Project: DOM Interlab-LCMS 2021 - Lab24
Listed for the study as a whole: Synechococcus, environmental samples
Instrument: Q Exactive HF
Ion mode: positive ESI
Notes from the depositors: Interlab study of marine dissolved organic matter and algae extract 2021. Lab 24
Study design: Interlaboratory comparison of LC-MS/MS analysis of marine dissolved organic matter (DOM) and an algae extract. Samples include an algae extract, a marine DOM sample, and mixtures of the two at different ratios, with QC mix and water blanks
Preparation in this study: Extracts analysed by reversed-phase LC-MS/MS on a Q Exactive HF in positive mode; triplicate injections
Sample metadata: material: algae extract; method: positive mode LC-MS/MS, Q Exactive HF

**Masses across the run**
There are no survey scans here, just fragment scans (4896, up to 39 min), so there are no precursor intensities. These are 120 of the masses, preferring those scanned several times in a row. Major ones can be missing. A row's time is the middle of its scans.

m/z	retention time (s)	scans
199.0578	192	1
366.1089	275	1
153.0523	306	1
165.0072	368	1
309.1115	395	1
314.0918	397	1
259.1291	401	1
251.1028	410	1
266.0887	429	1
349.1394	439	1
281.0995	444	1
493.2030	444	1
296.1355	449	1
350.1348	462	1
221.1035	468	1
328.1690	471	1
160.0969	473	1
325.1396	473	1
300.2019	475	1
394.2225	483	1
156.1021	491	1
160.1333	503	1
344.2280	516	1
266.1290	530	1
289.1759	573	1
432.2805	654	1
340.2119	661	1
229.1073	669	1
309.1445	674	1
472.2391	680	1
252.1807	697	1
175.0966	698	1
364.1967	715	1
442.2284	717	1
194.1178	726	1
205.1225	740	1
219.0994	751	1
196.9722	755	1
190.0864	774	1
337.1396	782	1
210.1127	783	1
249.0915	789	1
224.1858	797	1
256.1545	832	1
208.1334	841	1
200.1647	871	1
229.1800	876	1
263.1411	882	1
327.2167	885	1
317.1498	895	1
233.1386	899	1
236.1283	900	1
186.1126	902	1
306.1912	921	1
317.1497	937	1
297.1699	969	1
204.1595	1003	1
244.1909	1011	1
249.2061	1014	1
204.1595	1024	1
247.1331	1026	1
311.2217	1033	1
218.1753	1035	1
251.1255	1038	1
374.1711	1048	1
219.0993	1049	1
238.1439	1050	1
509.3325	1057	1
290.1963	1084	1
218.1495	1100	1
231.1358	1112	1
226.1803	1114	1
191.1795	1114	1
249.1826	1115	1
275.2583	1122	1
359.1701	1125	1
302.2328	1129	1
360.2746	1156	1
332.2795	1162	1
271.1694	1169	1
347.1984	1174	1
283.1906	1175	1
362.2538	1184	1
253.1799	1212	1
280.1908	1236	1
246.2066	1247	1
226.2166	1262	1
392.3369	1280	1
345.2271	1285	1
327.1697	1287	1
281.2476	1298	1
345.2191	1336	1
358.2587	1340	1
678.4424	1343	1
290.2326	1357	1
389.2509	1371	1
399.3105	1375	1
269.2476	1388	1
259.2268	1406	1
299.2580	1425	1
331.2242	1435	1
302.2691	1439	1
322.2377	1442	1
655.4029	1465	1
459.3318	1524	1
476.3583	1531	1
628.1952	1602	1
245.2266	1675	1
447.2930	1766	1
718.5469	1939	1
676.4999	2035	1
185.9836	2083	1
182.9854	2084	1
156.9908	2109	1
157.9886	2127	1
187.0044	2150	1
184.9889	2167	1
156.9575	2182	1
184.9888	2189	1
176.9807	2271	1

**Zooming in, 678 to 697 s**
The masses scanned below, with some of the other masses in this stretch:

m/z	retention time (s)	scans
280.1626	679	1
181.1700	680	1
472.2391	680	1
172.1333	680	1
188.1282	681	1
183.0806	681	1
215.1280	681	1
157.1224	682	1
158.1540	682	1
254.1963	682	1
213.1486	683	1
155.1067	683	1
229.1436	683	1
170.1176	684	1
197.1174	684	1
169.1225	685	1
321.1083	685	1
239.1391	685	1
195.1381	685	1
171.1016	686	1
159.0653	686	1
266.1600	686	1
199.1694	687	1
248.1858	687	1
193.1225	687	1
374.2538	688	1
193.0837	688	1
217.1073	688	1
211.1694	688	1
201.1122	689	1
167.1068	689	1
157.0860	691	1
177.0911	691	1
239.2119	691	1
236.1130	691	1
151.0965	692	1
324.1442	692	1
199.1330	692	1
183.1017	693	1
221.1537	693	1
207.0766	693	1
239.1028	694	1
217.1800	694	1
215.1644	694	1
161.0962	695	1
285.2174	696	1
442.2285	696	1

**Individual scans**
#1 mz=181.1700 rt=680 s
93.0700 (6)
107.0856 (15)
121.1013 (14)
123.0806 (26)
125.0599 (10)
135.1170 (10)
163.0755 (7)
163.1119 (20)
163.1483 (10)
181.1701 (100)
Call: By mass alone: 135.1170 C10H15+, 107.0856 C8H11+, 93.0700 C7H9+.

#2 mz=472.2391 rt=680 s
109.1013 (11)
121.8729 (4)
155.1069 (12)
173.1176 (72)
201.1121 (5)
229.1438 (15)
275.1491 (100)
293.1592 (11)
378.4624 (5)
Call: Candidate ion formulas, none certain: C19H38NO12+ 0.87. The first would be C19H34O12 as [M+NH4]+. If C19H38NO12+: assigned ions: 293.1592 C13H25O7+, 275.1491 C13H23O6+, 229.1438 C12H21O4+, 201.1121 C10H17O4+, 173.1176 C9H17O3+, 155.1069 C9H15O2+, 109.1013 C8H13+.

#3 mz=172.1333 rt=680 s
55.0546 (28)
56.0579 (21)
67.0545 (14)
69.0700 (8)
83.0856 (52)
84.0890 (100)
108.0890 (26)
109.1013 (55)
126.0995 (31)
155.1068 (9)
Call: Ion C9H18NO2+, likely [M+NH4]+ of C9H14O2; structure open. Much of the strong signal is not assigned to this ion.

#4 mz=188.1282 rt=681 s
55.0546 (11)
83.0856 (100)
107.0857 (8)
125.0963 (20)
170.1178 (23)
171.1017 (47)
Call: Composition C9H18NO3+; not identified further.
Peak assignments:
- 55.0546 C4H7+
- 83.0856 C6H11+
- 107.0857 C8H11+
- 125.0963 C8H13O+
- 170.1178 C9H16NO2+
- 171.1017 C9H15O3+

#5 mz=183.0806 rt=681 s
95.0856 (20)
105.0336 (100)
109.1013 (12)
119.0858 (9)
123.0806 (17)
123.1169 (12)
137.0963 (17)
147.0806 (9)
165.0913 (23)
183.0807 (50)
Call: Tentatively Benzophenone, O=C(c1ccccc1)c1ccccc1 or a related isomer (C13H10O, [M+H]+).

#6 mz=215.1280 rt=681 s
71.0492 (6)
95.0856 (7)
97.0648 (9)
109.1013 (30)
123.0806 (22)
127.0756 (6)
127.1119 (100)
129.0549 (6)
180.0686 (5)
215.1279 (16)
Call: Composition C11H19O4+; not identified further.
Peak assignments:
- 71.0492 C4H7O+
- 95.0856 C7H11+
- 97.0648 C6H9O+
- 109.1013 C8H13+
- 123.0806 C8H11O+
- 127.0756 C7H11O2+
- 127.1119 C8H15O+
- 129.0549 C6H9O3+
- 215.1279 C11H19O4+ precursor

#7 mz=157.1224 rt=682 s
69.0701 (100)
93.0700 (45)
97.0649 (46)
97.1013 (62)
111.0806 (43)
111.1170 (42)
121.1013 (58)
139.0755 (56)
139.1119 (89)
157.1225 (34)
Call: Ion C9H17O2+, likely [M+H]+ of C9H16O2; structure open.
Peak assignments:
- 69.0701 C5H9+
- 93.0700 C7H9+
- 97.0649 C6H9O+
- 97.1013 C7H13+
- 111.0806 C7H11O+
- 111.1170 C8H15+
- 139.1119 C9H15O+
- 157.1225 C9H17O2+ precursor
Ranked candidates for C9H16O2 [M+H]+:
- Delta-nonalactone, CCCCC1CCCC(=O)O1 0.10
- Allyl hexanoate, C=CCOC(=O)CCCCC 0.08
- Hept-trans-2-en-1-yl acetate, CCCCC=CCOC(C)=O 0.06
- 8-ethyloxocan-2-one, CCC1CCCCCC(=O)O1 0.06
- -Nonanolactone, CCCCCC1CCC(=O)O1 0.05
- not listed 0.65

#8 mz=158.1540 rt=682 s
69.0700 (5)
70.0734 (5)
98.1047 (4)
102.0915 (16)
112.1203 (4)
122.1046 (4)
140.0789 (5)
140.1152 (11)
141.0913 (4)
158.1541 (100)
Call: Ion C9H20NO+, likely [M+H]+ of C9H19NO; structure open.

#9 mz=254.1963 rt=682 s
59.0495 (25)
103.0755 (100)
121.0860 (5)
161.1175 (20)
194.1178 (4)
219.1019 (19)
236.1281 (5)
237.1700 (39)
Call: Ion C11H28NO5+, likely [M+NH4]+ of C11H24O5; structure open. Likely class: Organooxygen compounds.
Peak assignments:
- 59.0495 C3H7O+
- 103.0755 C5H11O2+
- 161.1175 C8H17O3+
- 237.1700 C11H25O5+
Ranked candidates for C11H24O5 [M+NH4]+:
- CC(O)COC(C)COC(C)COCCO 0.28
- CC(CO)OCC(C)OCC(C)OCCO (in silico) 0.04
- not listed 0.68

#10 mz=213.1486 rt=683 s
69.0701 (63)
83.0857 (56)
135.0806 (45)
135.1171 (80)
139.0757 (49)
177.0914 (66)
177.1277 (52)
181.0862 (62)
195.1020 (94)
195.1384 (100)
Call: Ion C12H21O3+, likely [M+H]+ of C12H20O3; structure open.
Peak assignments:
- 69.0701 C5H9+
- 83.0857 C6H11+
- 135.0806 C9H11O+
- 135.1171 C10H15+
- 139.0757 C8H11O2+
- 177.1277 C12H17O+
- 195.1384 C12H19O2+

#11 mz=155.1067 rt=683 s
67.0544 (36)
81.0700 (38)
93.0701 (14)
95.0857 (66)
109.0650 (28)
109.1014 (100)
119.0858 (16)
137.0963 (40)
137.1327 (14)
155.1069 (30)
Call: Ion C9H15O2+, likely [M+H]+ of C9H14O2; structure open.
Peak assignments:
- 67.0544 C5H7+
- 81.0700 C6H9+
- 93.0701 C7H9+
- 95.0857 C7H11+
- 109.0650 C7H9O+
- 109.1014 C8H13+
- 119.0858 C9H11+
- 137.0963 C9H13O+
- 155.1069 C9H15O2+ precursor
Ranked candidates for C9H14O2 [M+H]+:
- 5-pent-1-enyloxolan-2-one, CCCC=CC1CCC(=O)O1 0.18
- not listed 0.82

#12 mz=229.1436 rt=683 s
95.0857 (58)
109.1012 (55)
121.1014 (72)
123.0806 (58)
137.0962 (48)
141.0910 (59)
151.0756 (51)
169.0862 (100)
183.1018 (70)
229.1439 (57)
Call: Ion C12H21O4+, likely [M+H]+ of C12H20O4; structure open.
Peak assignments:
- 95.0857 C7H11+
- 109.1012 C8H13+
- 123.0806 C8H11O+
- 137.0962 C9H13O+
- 141.0910 C8H13O2+
- 151.0756 C9H11O2+
- 169.0862 C9H13O3+
- 183.1018 C10H15O3+
- 229.1439 C12H21O4+ precursor

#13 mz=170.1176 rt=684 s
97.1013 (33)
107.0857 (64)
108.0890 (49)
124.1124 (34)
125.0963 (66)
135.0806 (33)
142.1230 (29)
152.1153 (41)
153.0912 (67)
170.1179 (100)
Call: Composition C9H16NO2+; not identified further.
Peak assignments:
- 97.1013 C7H13+
- 107.0857 C8H11+
- 124.1124 C8H14N+
- 125.0963 C8H13O+
- 135.0806 C9H11O+
- 142.1230 C8H16NO+
- 153.0912 C9H13O2+
- 170.1179 C9H16NO2+ precursor

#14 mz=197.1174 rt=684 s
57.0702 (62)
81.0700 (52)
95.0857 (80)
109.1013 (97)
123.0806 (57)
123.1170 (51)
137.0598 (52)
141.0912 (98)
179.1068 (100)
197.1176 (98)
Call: Ion C11H17O3+, likely [M+H]+ of C11H16O3; structure open.
Peak assignments:
- 57.0702 C4H9+
- 81.0700 C6H9+
- 95.0857 C7H11+
- 109.1013 C8H13+
- 123.0806 C8H11O+
- 123.1170 C9H15+
- 137.0598 C8H9O2+
- 141.0912 C8H13O2+
- 179.1068 C11H15O2+
- 197.1176 C11H17O3+ precursor

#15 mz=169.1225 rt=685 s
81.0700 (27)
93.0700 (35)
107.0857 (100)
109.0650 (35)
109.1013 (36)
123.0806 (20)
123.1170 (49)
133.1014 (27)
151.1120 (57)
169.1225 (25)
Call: Composition C10H17O2+; not identified further.
Peak assignments:
- 81.0700 C6H9+
- 93.0700 C7H9+
- 107.0857 C8H11+
- 109.0650 C7H9O+
- 109.1013 C8H13+
- 123.0806 C8H11O+
- 123.1170 C9H15+
- 133.1014 C10H13+
- 151.1120 C10H15O+
- 169.1225 C10H17O2+ precursor

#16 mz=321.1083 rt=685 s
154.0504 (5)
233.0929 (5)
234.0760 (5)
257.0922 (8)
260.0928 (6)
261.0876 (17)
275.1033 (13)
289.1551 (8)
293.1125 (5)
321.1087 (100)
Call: Ion C15H17N2O6+, likely [M+H]+ of C15H16N2O6; structure open.
Peak assignments:
- 154.0504 C7H8NO3+
- 233.0929 C12H13N2O3+
- 234.0760 C12H12NO4+
- 257.0922 C14H13N2O3+
- 260.0928 C14H14NO4+
- 261.0876 C13H13N2O4+
- 275.1033 C14H15N2O4+
- 321.1087 C15H17N2O6+ precursor

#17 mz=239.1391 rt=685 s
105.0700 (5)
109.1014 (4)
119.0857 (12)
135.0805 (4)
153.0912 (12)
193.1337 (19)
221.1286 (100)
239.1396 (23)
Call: Ion C12H19N2O3+, likely [M+H]+ of C12H18N2O3; structure open.
Peak assignments:
- 105.0700 C8H9+
- 109.1014 C8H13+
- 119.0857 C9H11+
- 135.0805 C9H11O+
- 153.0912 C9H13O2+
- 193.1337 C11H17N2O+
- 221.1286 C12H17N2O2+
- 239.1396 C12H19N2O3+ precursor

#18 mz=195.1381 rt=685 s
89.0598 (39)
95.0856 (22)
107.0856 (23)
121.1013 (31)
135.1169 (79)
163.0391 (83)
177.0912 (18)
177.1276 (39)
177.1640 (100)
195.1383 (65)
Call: Composition C12H19O2+; not identified further.
Peak assignments:
- 95.0856 C7H11+
- 107.0856 C8H11+
- 135.1169 C10H15+
- 177.1276 C12H17O+
- 195.1383 C12H19O2+ precursor

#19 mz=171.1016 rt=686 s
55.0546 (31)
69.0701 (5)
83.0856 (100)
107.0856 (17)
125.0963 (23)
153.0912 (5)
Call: Composition C9H15O3+; not identified further.
Peak assignments:
- 55.0546 C4H7+
- 69.0701 C5H9+
- 83.0856 C6H11+
- 107.0856 C8H11+
- 125.0963 C8H13O+
- 153.0912 C9H13O2+

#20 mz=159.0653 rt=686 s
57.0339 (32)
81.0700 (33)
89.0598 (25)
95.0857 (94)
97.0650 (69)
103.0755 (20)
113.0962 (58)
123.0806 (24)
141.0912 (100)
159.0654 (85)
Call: Ion C7H11O4+, likely [M+H]+ of C7H10O4; structure open.

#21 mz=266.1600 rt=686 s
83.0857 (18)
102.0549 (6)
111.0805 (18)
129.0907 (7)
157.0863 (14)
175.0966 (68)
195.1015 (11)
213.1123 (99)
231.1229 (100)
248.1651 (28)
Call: Tentatively the lipid MG 8:1;O2 (C11H20O6, [M+NH4]+).
Peak assignments:
- 83.0857 C6H11+
- 111.0805 C7H11O+
- 129.0907 C7H13O2+
- 157.0863 C8H13O3+
- 175.0966 C8H15O4+
- 195.1015 C11H15O3+
- 213.1123 C11H17O4+
- 231.1229 C11H19O5+

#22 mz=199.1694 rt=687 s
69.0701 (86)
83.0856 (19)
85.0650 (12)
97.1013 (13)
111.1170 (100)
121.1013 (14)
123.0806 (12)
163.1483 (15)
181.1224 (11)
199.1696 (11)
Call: Composition C12H23O2+; not identified further.
Peak assignments:
- 69.0701 C5H9+
- 83.0856 C6H11+
- 85.0650 C5H9O+
- 97.1013 C7H13+
- 111.1170 C8H15+
- 163.1483 C12H19+
- 199.1696 C12H23O2+ precursor

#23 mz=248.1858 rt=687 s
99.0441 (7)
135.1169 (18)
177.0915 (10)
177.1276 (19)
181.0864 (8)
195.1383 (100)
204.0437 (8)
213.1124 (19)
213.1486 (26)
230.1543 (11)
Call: Tentative composition C12H26NO4+.
Peak assignments:
- 99.0441 C5H7O2+
- 135.1169 C10H15+
- 177.1276 C12H17O+
- 195.1383 C12H19O2+
- 213.1486 C12H21O3+

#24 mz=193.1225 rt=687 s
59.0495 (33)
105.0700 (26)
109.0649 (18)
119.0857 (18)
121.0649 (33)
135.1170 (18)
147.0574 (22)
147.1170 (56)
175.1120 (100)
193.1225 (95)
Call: Composition C12H17O2+; not identified further.
Peak assignments:
- 59.0495 C3H7O+
- 105.0700 C8H9+
- 109.0649 C7H9O+
- 119.0857 C9H11+
- 121.0649 C8H9O+
- 135.1170 C10H15+
- 147.1170 C11H15+
- 175.1120 C12H15O+
- 193.1225 C12H17O2+ precursor

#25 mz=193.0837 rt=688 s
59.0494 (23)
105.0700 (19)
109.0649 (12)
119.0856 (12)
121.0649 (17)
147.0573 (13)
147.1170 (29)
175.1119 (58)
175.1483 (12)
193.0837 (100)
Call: Tentative composition C9H14NaO3+.

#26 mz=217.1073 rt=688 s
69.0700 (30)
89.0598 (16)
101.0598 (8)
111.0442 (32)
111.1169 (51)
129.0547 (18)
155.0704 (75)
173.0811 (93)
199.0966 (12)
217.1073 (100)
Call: Tentative composition C10H17O5+.
Peak assignments:
- 69.0700 C5H9+
- 89.0598 C4H9O2+
- 101.0598 C5H9O2+
- 111.0442 C6H7O2+
- 111.1169 C8H15+
- 129.0547 C6H9O3+
- 155.0704 C8H11O3+
- 173.0811 C8H13O4+
- 199.0966 C10H15O4+
- 217.1073 C10H17O5+ precursor

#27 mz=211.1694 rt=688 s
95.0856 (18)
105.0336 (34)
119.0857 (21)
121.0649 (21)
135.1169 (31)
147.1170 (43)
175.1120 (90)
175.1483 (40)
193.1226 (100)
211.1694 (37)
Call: Ion C13H23O2+, likely [M+H]+ of C13H22O2; structure open.

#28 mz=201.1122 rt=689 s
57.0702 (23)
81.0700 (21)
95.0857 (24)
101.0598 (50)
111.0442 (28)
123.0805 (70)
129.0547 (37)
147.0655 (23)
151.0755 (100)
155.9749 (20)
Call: Composition C10H17O4+; not identified further.
Peak assignments:
- 57.0702 C4H9+
- 81.0700 C6H9+
- 95.0857 C7H11+
- 101.0598 C5H9O2+
- 111.0442 C6H7O2+
- 123.0805 C8H11O+
- 129.0547 C6H9O3+
- 147.0655 C6H11O4+
- 151.0755 C9H11O2+

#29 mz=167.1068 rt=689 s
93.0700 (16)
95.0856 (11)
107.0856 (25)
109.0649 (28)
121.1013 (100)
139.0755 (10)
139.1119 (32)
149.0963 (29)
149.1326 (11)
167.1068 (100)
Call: Composition C10H15O2+; not identified further.
Peak assignments:
- 93.0700 C7H9+
- 95.0856 C7H11+
- 107.0856 C8H11+
- 109.0649 C7H9O+
- 139.0755 C8H11O2+
- 139.1119 C9H15O+
- 149.0963 C10H13O+
- 167.1068 C10H15O2+ precursor

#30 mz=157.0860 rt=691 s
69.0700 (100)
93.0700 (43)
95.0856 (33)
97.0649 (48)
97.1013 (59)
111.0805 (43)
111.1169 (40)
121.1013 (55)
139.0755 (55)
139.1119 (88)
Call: Ion C8H13O3+, likely [M+H]+ of C8H12O3; structure open.
Peak assignments:
- 69.0700 C5H9+
- 93.0700 C7H9+
- 95.0856 C7H11+
- 97.0649 C6H9O+
- 111.0805 C7H11O+
- 139.0755 C8H11O2+

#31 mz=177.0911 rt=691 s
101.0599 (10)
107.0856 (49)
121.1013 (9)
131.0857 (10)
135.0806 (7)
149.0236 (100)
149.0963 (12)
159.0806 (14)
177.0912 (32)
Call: Composition C11H13O2+; not identified further.

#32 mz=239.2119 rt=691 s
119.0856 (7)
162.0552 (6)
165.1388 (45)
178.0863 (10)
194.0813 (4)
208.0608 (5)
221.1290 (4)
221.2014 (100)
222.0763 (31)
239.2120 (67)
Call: Tentative composition C14H27N2O+. The call may need more than this one scan.
Peak assignments:
- 119.0856 C9H11+
- 165.1388 C10H17N2+
- 221.2014 C14H25N2+
- 239.2120 C14H27N2O+ precursor

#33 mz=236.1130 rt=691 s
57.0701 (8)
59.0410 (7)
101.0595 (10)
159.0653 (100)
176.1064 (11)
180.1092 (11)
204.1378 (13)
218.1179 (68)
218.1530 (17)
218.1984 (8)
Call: Tentative composition C9H18NO6+.

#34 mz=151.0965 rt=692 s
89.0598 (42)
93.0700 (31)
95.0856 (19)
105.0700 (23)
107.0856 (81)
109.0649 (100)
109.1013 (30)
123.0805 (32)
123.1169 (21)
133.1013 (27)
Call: Ion C6H15O4+, likely [M+H]+ of C6H14O4; structure open. Much of the strong signal is not assigned to this ion.

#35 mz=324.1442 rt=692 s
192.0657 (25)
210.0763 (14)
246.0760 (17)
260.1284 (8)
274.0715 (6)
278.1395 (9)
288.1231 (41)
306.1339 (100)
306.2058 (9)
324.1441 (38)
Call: Composition C16H22NO6+; not identified further.
Peak assignments:
- 192.0657 C10H10NO3+
- 210.0763 C10H12NO4+
- 246.0760 C13H12NO4+
- 260.1284 C15H18NO3+
- 278.1395 C15H20NO4+
- 288.1231 C16H18NO4+
- 306.1339 C16H20NO5+
- 324.1441 C16H22NO6+ precursor

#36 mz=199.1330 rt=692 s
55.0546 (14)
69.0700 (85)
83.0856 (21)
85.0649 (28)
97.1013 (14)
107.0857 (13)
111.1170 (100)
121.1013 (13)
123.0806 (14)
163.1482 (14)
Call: Composition C11H19O3+; not identified further.
Peak assignments:
- 55.0546 C4H7+
- 69.0700 C5H9+
- 83.0856 C6H11+
- 85.0649 C5H9O+
- 97.1013 C7H13+
- 107.0857 C8H11+
- 111.1170 C8H15+
- 123.0806 C8H11O+

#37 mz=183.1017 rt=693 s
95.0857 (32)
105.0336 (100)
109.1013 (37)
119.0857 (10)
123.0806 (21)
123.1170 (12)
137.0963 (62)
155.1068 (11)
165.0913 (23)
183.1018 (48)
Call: Composition C10H15O3+; not identified further.
Peak assignments:
- 95.0857 C7H11+
- 105.0336 C7H5O+
- 109.1013 C8H13+
- 119.0857 C9H11+
- 123.0806 C8H11O+
- 137.0963 C9H13O+
- 155.1068 C9H15O2+
- 165.0913 C10H13O2+
- 183.1018 C10H15O3+ precursor

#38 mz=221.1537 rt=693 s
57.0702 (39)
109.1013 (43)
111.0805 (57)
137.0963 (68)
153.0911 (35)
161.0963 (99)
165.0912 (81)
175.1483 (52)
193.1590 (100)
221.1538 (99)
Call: Composition C14H21O2+; not identified further.
Peak assignments:
- 57.0702 C4H9+
- 109.1013 C8H13+
- 111.0805 C7H11O+
- 137.0963 C9H13O+
- 153.0911 C9H13O2+
- 161.0963 C11H13O+
- 165.0912 C10H13O2+
- 175.1483 C13H19+
- 193.1590 C13H21O+
- 221.1538 C14H21O2+ precursor

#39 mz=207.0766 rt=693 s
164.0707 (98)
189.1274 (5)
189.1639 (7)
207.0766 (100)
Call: Tentative composition C10H11N2O3+. May be an in-source fragment.
Peak assignments:
- 164.0707 C9H10NO2+
- 207.0766 C10H11N2O3+ precursor

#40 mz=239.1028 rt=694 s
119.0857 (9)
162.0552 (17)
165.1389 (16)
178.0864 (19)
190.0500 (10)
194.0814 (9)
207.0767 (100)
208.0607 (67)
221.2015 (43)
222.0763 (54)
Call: Tentative composition C11H15N2O4+.
Peak assignments:
- 119.0857 C9H11+
- 162.0552 C9H8NO2+
- 178.0864 C10H12NO2+
- 190.0500 C10H8NO3+
- 194.0814 C10H12NO3+
- 207.0767 C10H11N2O3+
- 208.0607 C10H10NO4+
- 222.0763 C11H12NO4+

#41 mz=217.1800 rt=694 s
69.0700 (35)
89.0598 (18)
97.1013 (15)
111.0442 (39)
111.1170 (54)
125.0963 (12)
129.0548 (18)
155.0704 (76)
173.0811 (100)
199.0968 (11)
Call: Ion C12H25O3+, likely [M+H]+ of C12H24O3; structure open.

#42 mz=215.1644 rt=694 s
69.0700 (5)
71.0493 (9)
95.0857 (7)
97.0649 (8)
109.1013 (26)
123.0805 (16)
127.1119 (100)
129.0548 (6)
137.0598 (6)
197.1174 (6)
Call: Ion C12H23O3+, likely [M+H]+ of C12H22O3; structure open.
Peak assignments:
- 69.0700 C5H9+
- 71.0493 C4H7O+
- 95.0857 C7H11+
- 97.0649 C6H9O+
- 109.1013 C8H13+
- 127.1119 C8H15O+
- 129.0548 C6H9O3+

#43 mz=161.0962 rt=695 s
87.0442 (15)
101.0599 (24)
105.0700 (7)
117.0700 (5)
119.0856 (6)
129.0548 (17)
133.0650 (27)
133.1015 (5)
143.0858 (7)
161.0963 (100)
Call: Composition C11H13O+; not identified further.

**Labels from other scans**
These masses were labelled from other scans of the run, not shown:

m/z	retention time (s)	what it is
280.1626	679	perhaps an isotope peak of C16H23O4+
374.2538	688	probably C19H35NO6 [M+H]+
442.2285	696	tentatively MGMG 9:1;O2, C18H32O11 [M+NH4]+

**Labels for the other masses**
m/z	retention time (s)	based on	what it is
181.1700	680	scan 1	no label
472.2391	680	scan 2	no label
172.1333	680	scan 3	probably C9H14O2 [M+NH4]+ (the spectrum may be mixed)
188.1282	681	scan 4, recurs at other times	C9H18NO3+ (perhaps background, or a peak's tail)
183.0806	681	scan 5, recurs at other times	tentatively Benzophenone or an isomer, C13H10O [M+H]+, usually a lab contaminant (perhaps background, or a peak's tail)
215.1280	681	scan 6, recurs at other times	C11H19O4+ (perhaps background, or a peak's tail)
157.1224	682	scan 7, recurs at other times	probably C9H16O2 [M+H]+ (perhaps background, or a peak's tail)
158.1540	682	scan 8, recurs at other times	probably C9H19NO [M+H]+ (perhaps background, or a peak's tail)
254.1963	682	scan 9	probably C11H24O5 [M+NH4]+
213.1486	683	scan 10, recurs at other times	probably C12H20O3 [M+H]+ (perhaps background, or a peak's tail)
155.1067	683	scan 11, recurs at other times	probably C9H14O2 [M+H]+ (perhaps background, or a peak's tail)
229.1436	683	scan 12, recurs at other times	probably C12H20O4 [M+H]+ (perhaps background, or a peak's tail)
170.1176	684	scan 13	C9H16NO2+
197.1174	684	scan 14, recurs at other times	probably C11H16O3 [M+H]+ (perhaps background, or a peak's tail)
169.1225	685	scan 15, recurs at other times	C10H17O2+ (perhaps background, or a peak's tail)
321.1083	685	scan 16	probably C15H16N2O6 [M+H]+
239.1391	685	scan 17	probably C12H18N2O3 [M+H]+
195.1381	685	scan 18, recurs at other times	C12H19O2+ (perhaps background, or a peak's tail)
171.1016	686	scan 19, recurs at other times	C9H15O3+ (perhaps background, or a peak's tail)
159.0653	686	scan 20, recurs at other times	probably C7H10O4 [M+H]+ (perhaps background, or a peak's tail)
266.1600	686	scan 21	tentatively MG 8:1;O2, C11H20O6 [M+NH4]+
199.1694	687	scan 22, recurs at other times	C12H23O2+ (perhaps background, or a peak's tail)
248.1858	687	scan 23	tentatively C12H26NO4+
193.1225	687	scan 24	C12H17O2+
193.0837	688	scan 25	tentatively C9H14NaO3+
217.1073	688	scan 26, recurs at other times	tentatively C10H17O5+ (perhaps background, or a peak's tail)
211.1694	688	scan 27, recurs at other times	probably C13H22O2 [M+H]+ (perhaps background, or a peak's tail)
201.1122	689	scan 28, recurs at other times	C10H17O4+ (perhaps background, or a peak's tail)
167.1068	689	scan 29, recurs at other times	C10H15O2+ (perhaps background, or a peak's tail)
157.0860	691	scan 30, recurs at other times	probably C8H12O3 [M+H]+ (perhaps background, or a peak's tail)
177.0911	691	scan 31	probably C11H13O2+
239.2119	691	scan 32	tentatively C14H27N2O+
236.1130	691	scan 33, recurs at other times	tentatively C9H18NO6+ (perhaps background, or a peak's tail)
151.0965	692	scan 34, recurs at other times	probably C6H14O4 [M+H]+ (the spectrum may be mixed) (perhaps background, or a peak's tail)
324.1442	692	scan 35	C16H22NO6+
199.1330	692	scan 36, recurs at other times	C11H19O3+ (perhaps background, or a peak's tail)
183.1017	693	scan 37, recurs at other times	C10H15O3+ (perhaps background, or a peak's tail)
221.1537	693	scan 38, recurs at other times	C14H21O2+ (perhaps background, or a peak's tail)
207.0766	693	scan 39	tentatively C10H11N2O3+
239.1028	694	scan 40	tentatively C11H15N2O4+
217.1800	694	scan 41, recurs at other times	probably C12H24O3 [M+H]+ (perhaps background, or a peak's tail)
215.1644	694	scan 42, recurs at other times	probably C12H22O3 [M+H]+ (perhaps background, or a peak's tail)
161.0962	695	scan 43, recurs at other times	probably C11H13O+ (perhaps background, or a peak's tail)
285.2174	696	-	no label